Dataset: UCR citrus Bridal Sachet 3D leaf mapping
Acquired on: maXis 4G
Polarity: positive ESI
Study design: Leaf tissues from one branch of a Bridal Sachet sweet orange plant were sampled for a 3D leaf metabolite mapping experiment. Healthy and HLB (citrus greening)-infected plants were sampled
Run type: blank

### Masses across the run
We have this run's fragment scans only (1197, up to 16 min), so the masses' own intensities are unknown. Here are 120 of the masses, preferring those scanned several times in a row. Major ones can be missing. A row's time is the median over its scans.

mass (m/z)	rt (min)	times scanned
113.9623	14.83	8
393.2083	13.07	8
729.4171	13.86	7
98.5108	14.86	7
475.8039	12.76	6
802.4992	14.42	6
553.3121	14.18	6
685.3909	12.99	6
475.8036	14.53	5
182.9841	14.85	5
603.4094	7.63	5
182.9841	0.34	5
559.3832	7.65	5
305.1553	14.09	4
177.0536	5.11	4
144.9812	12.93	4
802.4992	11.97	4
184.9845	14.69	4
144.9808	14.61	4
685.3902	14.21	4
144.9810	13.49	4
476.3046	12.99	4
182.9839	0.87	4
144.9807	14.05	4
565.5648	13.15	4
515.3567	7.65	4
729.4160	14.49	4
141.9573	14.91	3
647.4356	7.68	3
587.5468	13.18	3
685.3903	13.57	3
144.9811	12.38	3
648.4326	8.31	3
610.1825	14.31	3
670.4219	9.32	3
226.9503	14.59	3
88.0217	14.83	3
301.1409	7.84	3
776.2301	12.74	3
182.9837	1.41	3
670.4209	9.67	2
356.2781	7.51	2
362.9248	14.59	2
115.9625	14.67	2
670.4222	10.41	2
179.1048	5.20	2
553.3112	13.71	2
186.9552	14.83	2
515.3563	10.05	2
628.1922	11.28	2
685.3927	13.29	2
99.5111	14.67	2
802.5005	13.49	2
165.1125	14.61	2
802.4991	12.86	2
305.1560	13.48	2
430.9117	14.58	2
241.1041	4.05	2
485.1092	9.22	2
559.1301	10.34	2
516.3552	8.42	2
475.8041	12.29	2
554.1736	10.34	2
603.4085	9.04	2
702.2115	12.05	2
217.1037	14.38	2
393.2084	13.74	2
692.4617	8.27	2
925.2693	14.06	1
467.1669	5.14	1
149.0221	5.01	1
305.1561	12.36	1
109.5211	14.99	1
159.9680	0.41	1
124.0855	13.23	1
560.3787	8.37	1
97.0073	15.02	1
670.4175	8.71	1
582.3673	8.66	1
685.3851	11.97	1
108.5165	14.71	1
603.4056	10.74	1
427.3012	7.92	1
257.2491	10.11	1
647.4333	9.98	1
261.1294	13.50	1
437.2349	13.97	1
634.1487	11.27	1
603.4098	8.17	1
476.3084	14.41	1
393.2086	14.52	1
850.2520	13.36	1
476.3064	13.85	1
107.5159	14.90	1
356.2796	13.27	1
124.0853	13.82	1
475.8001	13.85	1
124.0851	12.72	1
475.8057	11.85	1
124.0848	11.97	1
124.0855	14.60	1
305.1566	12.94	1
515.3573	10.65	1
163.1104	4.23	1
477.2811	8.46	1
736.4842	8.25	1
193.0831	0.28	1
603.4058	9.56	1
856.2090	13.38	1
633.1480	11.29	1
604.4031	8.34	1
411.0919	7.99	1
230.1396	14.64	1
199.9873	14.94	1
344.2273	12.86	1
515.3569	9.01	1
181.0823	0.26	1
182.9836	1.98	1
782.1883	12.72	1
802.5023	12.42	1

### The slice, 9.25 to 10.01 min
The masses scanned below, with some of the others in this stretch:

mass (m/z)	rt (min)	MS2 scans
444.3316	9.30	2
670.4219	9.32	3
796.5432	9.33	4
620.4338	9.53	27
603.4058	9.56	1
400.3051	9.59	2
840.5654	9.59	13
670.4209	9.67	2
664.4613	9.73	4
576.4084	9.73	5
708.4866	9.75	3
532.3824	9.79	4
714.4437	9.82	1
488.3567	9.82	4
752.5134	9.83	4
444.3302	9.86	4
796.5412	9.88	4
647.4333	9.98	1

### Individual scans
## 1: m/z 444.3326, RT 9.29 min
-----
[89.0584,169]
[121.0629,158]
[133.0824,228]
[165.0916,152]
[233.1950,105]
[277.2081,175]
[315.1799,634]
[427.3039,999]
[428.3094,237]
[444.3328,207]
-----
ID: Likely CC(C)(C)CC(C)(C)c1ccc(OCCOCCOCCOCCOCCO)cc1 (C24H42O6, [M+NH4]+). Likely class: Benzene and substituted derivatives. A better scan would help confirm this.
Annotated peaks: 315.1799 C16H27O6+ from *c1ccc(OCCOCCOCCOCCOCCO)cc1; 427.3039 C24H43O6+; 444.3328 C24H46NO6+ precursor
Possible structures for C24H42O6 [M+NH4]+ (probability): CC(C)(C)CC(C)(C)c1ccc(OCCOCCOCCOCCOCCO)cc1 0.72; other 0.28

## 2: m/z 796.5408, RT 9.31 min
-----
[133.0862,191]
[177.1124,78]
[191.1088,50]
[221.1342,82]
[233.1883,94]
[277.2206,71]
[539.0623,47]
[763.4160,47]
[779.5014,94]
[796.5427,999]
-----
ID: Best ion formula, uncertain: C40H78NO14+. A better scan would help confirm this.

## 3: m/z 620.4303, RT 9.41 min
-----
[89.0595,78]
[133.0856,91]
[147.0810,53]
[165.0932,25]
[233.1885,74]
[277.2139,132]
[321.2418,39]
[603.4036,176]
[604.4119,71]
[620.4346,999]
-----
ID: C32H62NO10+; most likely C32H58O10 as [M+NH4]+. No structure assigned. A better scan would help confirm this.
Annotated peaks: 89.0595 C4H9O2+; 133.0856 C6H13O3+; 147.0810 C10H11O+; 277.2139 C18H29O2+; 321.2418 C20H33O3+; 603.4036 C32H59O10+; 620.4346 C32H62NO10+ precursor
Possible structures for C32H58O10 [M+NH4]+ (probability): Igepal CA, CC(C)(C)CC(C)(C)c1ccc(OCCOCCOCCOCCOCCOCCOCCOCCOCCO)cc1 0.19; CCCCCCCCc1ccc(OCCOCCOCCOCCOCCOCCOCCOCCOCCO)cc1 0.16; other 0.65

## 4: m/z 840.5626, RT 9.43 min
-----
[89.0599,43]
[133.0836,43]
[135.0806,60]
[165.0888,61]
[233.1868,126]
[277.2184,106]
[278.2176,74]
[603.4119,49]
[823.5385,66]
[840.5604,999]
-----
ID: Best ion formula, uncertain: C42H82NO15+. A better scan would help confirm this.

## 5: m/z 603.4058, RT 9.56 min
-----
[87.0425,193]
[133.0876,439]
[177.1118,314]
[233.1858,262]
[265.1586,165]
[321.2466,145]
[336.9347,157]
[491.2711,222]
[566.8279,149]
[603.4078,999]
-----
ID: Composition C32H59O10+; not identified further. Another ion of the same compound would help confirm this.

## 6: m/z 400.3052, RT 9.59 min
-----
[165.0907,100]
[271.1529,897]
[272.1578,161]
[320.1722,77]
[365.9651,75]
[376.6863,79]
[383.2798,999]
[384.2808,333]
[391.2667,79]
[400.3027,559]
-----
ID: Composition C22H42NO5+; not identified further. A better scan would help confirm this.
Annotated peaks: 271.1529 C14H23O5+; 383.2798 C22H39O5+; 400.3027 C22H42NO5+ precursor

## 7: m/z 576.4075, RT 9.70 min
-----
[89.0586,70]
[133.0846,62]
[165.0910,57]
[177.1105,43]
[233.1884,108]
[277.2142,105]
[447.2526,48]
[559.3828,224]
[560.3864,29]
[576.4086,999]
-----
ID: [M+NH4]+ of C30H54O9; best candidate, uncertain: Anapoe-X-114, CC(C)(C)CC(C)(C)c1ccc(OCCOCCOCCOCCOCCOCCOCCOCCO)cc1. Likely class: Benzene and substituted derivatives.
Annotated peaks: 89.0586 C4H9O2+; 133.0846 C6H13O3+; 277.2142 C18H29O2+; 559.3828 C30H55O9+; 576.4086 C30H58NO9+ precursor
Possible structures for C30H54O9 [M+NH4]+ (probability): Anapoe-X-114, CC(C)(C)CC(C)(C)c1ccc(OCCOCCOCCOCCOCCOCCOCCOCCO)cc1 0.56; CCCCCCCCc1ccc(OCCOCCOCCOCCOCCOCCOCCOCCO)cc1 0.04; other 0.40

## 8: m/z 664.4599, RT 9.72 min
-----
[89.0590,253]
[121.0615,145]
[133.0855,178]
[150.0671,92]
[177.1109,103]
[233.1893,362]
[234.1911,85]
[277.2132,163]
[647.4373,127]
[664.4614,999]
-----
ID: C34H66NO11+; most likely C34H62O11 as [M+NH4]+. No structure assigned. A better scan would help confirm this.
Annotated peaks: 89.0590 C4H9O2+; 133.0855 C6H13O3+; 277.2132 C18H29O2+; 647.4373 C34H63O11+; 664.4614 C34H66NO11+ precursor
Possible structures for C34H62O11 [M+NH4]+ (probability): CCCCCCCCc1ccc(OCCOCCOCCOCCOCCOCCOCCOCCOCCOCCO)cc1 0.31; CC(C)CCCCCc1ccc(OCCOCCOCCOCCOCCOCCOCCOCCOCCOCCO)cc1 0.07; CC(C)(C)c1ccc(OCCOCCOCCOCCOCCOCCOCCOCCOCCOCCO)c(C(C)(C)C)c1 0.06; other 0.56

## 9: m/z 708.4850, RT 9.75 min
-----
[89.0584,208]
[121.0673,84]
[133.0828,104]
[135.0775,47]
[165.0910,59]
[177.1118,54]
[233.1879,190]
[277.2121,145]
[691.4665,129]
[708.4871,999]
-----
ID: Composition C36H70NO12+; not identified further. A better scan would help confirm this.
Annotated peaks: 89.0584 C4H9O2+; 691.4665 C36H67O12+; 708.4871 C36H70NO12+ precursor

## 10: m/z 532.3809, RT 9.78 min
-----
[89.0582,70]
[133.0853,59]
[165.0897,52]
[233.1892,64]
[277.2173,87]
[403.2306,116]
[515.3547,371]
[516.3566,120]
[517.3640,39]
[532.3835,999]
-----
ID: Likely CC(C)(C)CC(C)(C)c1ccc(OCCOCCOCCOCCOCCOCCOCCO)cc1 (C28H50O8, [M+NH4]+).
Annotated peaks: 277.2173 C18H29O2+ from *CCOCCOc1ccc(C(C)(C)CC(C)(C)C)cc1; 403.2306 C20H35O8+ from *c1ccc(OCCOCCOCCOCCOCCOCCOCCO)cc1; 515.3547 C28H51O8+; 532.3835 C28H54NO8+ precursor
Possible structures for C28H50O8 [M+NH4]+ (probability): CC(C)(C)CC(C)(C)c1ccc(OCCOCCOCCOCCOCCOCCOCCO)cc1 0.74; CCCCCC(C)(C)c1ccc(OCCOCCOCCOCCOCCOCCOCCO)cc1 0.04; other 0.22

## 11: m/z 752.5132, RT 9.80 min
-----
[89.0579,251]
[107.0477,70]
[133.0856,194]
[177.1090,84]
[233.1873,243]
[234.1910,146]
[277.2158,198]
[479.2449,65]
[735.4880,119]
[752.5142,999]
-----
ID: Best ion formula, uncertain: C38H74NO13+.
Annotated peaks: 89.0579 C4H9O2+; 107.0477 C7H7O+; 133.0856 C6H13O3+; 277.2158 C18H29O2+; 479.2449 C22H39O11+; 735.4880 C38H71O13+; 752.5142 C38H74NO13+ precursor
Possible structures for C38H70O13 [M+NH4]+ (probability): CCCCCCCCc1ccc(OCCOCCOCCOCCOCCOCCOCCOCCOCCOCCOCCOCCO)cc1 0.07; CC(C)(C)CC(C)(C)c1ccc(OCCOCCOCCOCCOCCOCCOCCOCCOCCOCCOCCOCCO)cc1 0.04; other 0.89

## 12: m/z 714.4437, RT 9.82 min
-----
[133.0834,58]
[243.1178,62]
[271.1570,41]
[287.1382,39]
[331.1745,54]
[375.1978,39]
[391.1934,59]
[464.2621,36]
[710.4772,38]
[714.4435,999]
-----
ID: No confident match or formula.

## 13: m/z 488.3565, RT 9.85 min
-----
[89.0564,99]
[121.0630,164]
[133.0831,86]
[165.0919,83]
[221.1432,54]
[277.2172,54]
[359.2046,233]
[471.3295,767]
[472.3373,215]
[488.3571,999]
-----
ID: C26H50NO7+; most likely C26H46O7 as [M+NH4]+. No structure assigned. A better scan would help confirm this.
Annotated peaks: 359.2046 C18H31O7+; 471.3295 C26H47O7+; 488.3571 C26H50NO7+ precursor
Possible structures for C26H46O7 [M+NH4]+ (probability): CC(C)(C)CC(C)(C)c1ccc(OCCOCCOCCOCCOCCOCCO)cc1 0.47; other 0.53

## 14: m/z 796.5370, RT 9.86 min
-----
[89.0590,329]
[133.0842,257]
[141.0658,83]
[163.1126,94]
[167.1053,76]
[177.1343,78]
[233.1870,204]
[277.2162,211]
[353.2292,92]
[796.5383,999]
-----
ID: Best ion formula, uncertain: C40H78NO14+. A better scan would help confirm this.
Annotated peaks: 89.0590 C4H9O2+; 133.0842 C6H13O3+; 163.1126 C11H15O+; 167.1053 C10H15O2+; 277.2162 C18H29O2+; 353.2292 C20H33O5+; 796.5383 C40H78NO14+ precursor
Possible structures for C40H74O14 [M+NH4]+ (probability): CCCCCCCCc1ccc(OCCOCCOCCOCCOCCOCCOCCOCCOCCOCCOCCOCCOCCO)cc1 0.07; Triton X-100.13, CC(C)(C)CC(C)(C)c1ccc(OCCOCCOCCOCCOCCOCCOCCOCCOCCOCCOCCOCCOCCO)cc1 0.05; other 0.88

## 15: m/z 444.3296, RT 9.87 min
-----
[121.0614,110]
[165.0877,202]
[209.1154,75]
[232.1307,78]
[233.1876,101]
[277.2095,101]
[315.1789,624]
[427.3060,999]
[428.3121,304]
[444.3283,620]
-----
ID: Likely CC(C)(C)CC(C)(C)c1ccc(OCCOCCOCCOCCOCCO)cc1 (C24H42O6, [M+NH4]+). Likely class: Benzene and substituted derivatives.
Annotated peaks: 209.1154 C12H17O3+; 232.1307 C14H18NO2+; 315.1789 C16H27O6+ from *c1ccc(OCCOCCOCCOCCOCCO)cc1; 427.3060 C24H43O6+; 444.3283 C24H46NO6+ precursor
Possible structures for C24H42O6 [M+NH4]+ (probability): CC(C)(C)CC(C)(C)c1ccc(OCCOCCOCCOCCOCCO)cc1 0.73; CCCCCC(C)(C)c1ccc(OCCOCCOCCOCCOCCO)cc1 0.05; other 0.22

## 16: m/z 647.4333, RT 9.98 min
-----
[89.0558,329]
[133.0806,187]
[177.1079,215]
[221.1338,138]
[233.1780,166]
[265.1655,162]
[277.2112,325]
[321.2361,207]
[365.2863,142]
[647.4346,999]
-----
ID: Best ion formula, uncertain: C34H63O11+. A better scan would help confirm this. Much of the strong signal is not assigned to this ion.

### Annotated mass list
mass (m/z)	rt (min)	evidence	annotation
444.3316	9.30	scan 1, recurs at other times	likely CC(C)(C)CC(C)(C)c1ccc(OCCOCCOCCOCCOCCO)cc1, C24H42O6 [M+NH4]+, usually a lab contaminant (perhaps background, or a peak's tail)
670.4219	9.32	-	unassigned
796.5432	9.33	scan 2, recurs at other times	tentatively C40H78NO14+ (perhaps background, or a peak's tail)
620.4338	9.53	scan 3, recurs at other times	probably C32H58O10 [M+NH4]+ (perhaps background, or a peak's tail)
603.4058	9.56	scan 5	probably C32H59O10+
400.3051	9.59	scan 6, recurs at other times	probably C22H42NO5+ (perhaps background, or a peak's tail)
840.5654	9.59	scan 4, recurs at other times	tentatively C42H82NO15+ (perhaps background, or a peak's tail)
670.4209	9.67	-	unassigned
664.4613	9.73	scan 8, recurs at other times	probably C34H62O11 [M+NH4]+ (perhaps background, or a peak's tail)
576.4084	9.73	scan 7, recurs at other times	tentatively Anapoe-X-114, C30H54O9 [M+NH4]+, usually a lab contaminant (perhaps background, or a peak's tail)
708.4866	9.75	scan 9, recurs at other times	probably C36H70NO12+ (perhaps background, or a peak's tail)
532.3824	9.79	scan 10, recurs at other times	likely CC(C)(C)CC(C)(C)c1ccc(OCCOCCOCCOCCOCCOCCOCCO)cc1, C28H50O8 [M+NH4]+, usually a lab contaminant (perhaps background, or a peak's tail)
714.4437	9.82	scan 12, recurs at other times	unassigned (perhaps background, or a peak's tail)
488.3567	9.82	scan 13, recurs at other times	probably C26H46O7 [M+NH4]+ (perhaps background, or a peak's tail)
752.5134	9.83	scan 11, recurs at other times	tentatively C38H74NO13+ (perhaps background, or a peak's tail)
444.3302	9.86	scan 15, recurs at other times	likely CC(C)(C)CC(C)(C)c1ccc(OCCOCCOCCOCCOCCO)cc1, C24H42O6 [M+NH4]+, usually a lab contaminant (perhaps background, or a peak's tail)
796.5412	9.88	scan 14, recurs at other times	tentatively C40H78NO14+ (perhaps background, or a peak's tail)
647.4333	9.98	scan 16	tentatively C34H63O11+ (the spectrum may be mixed)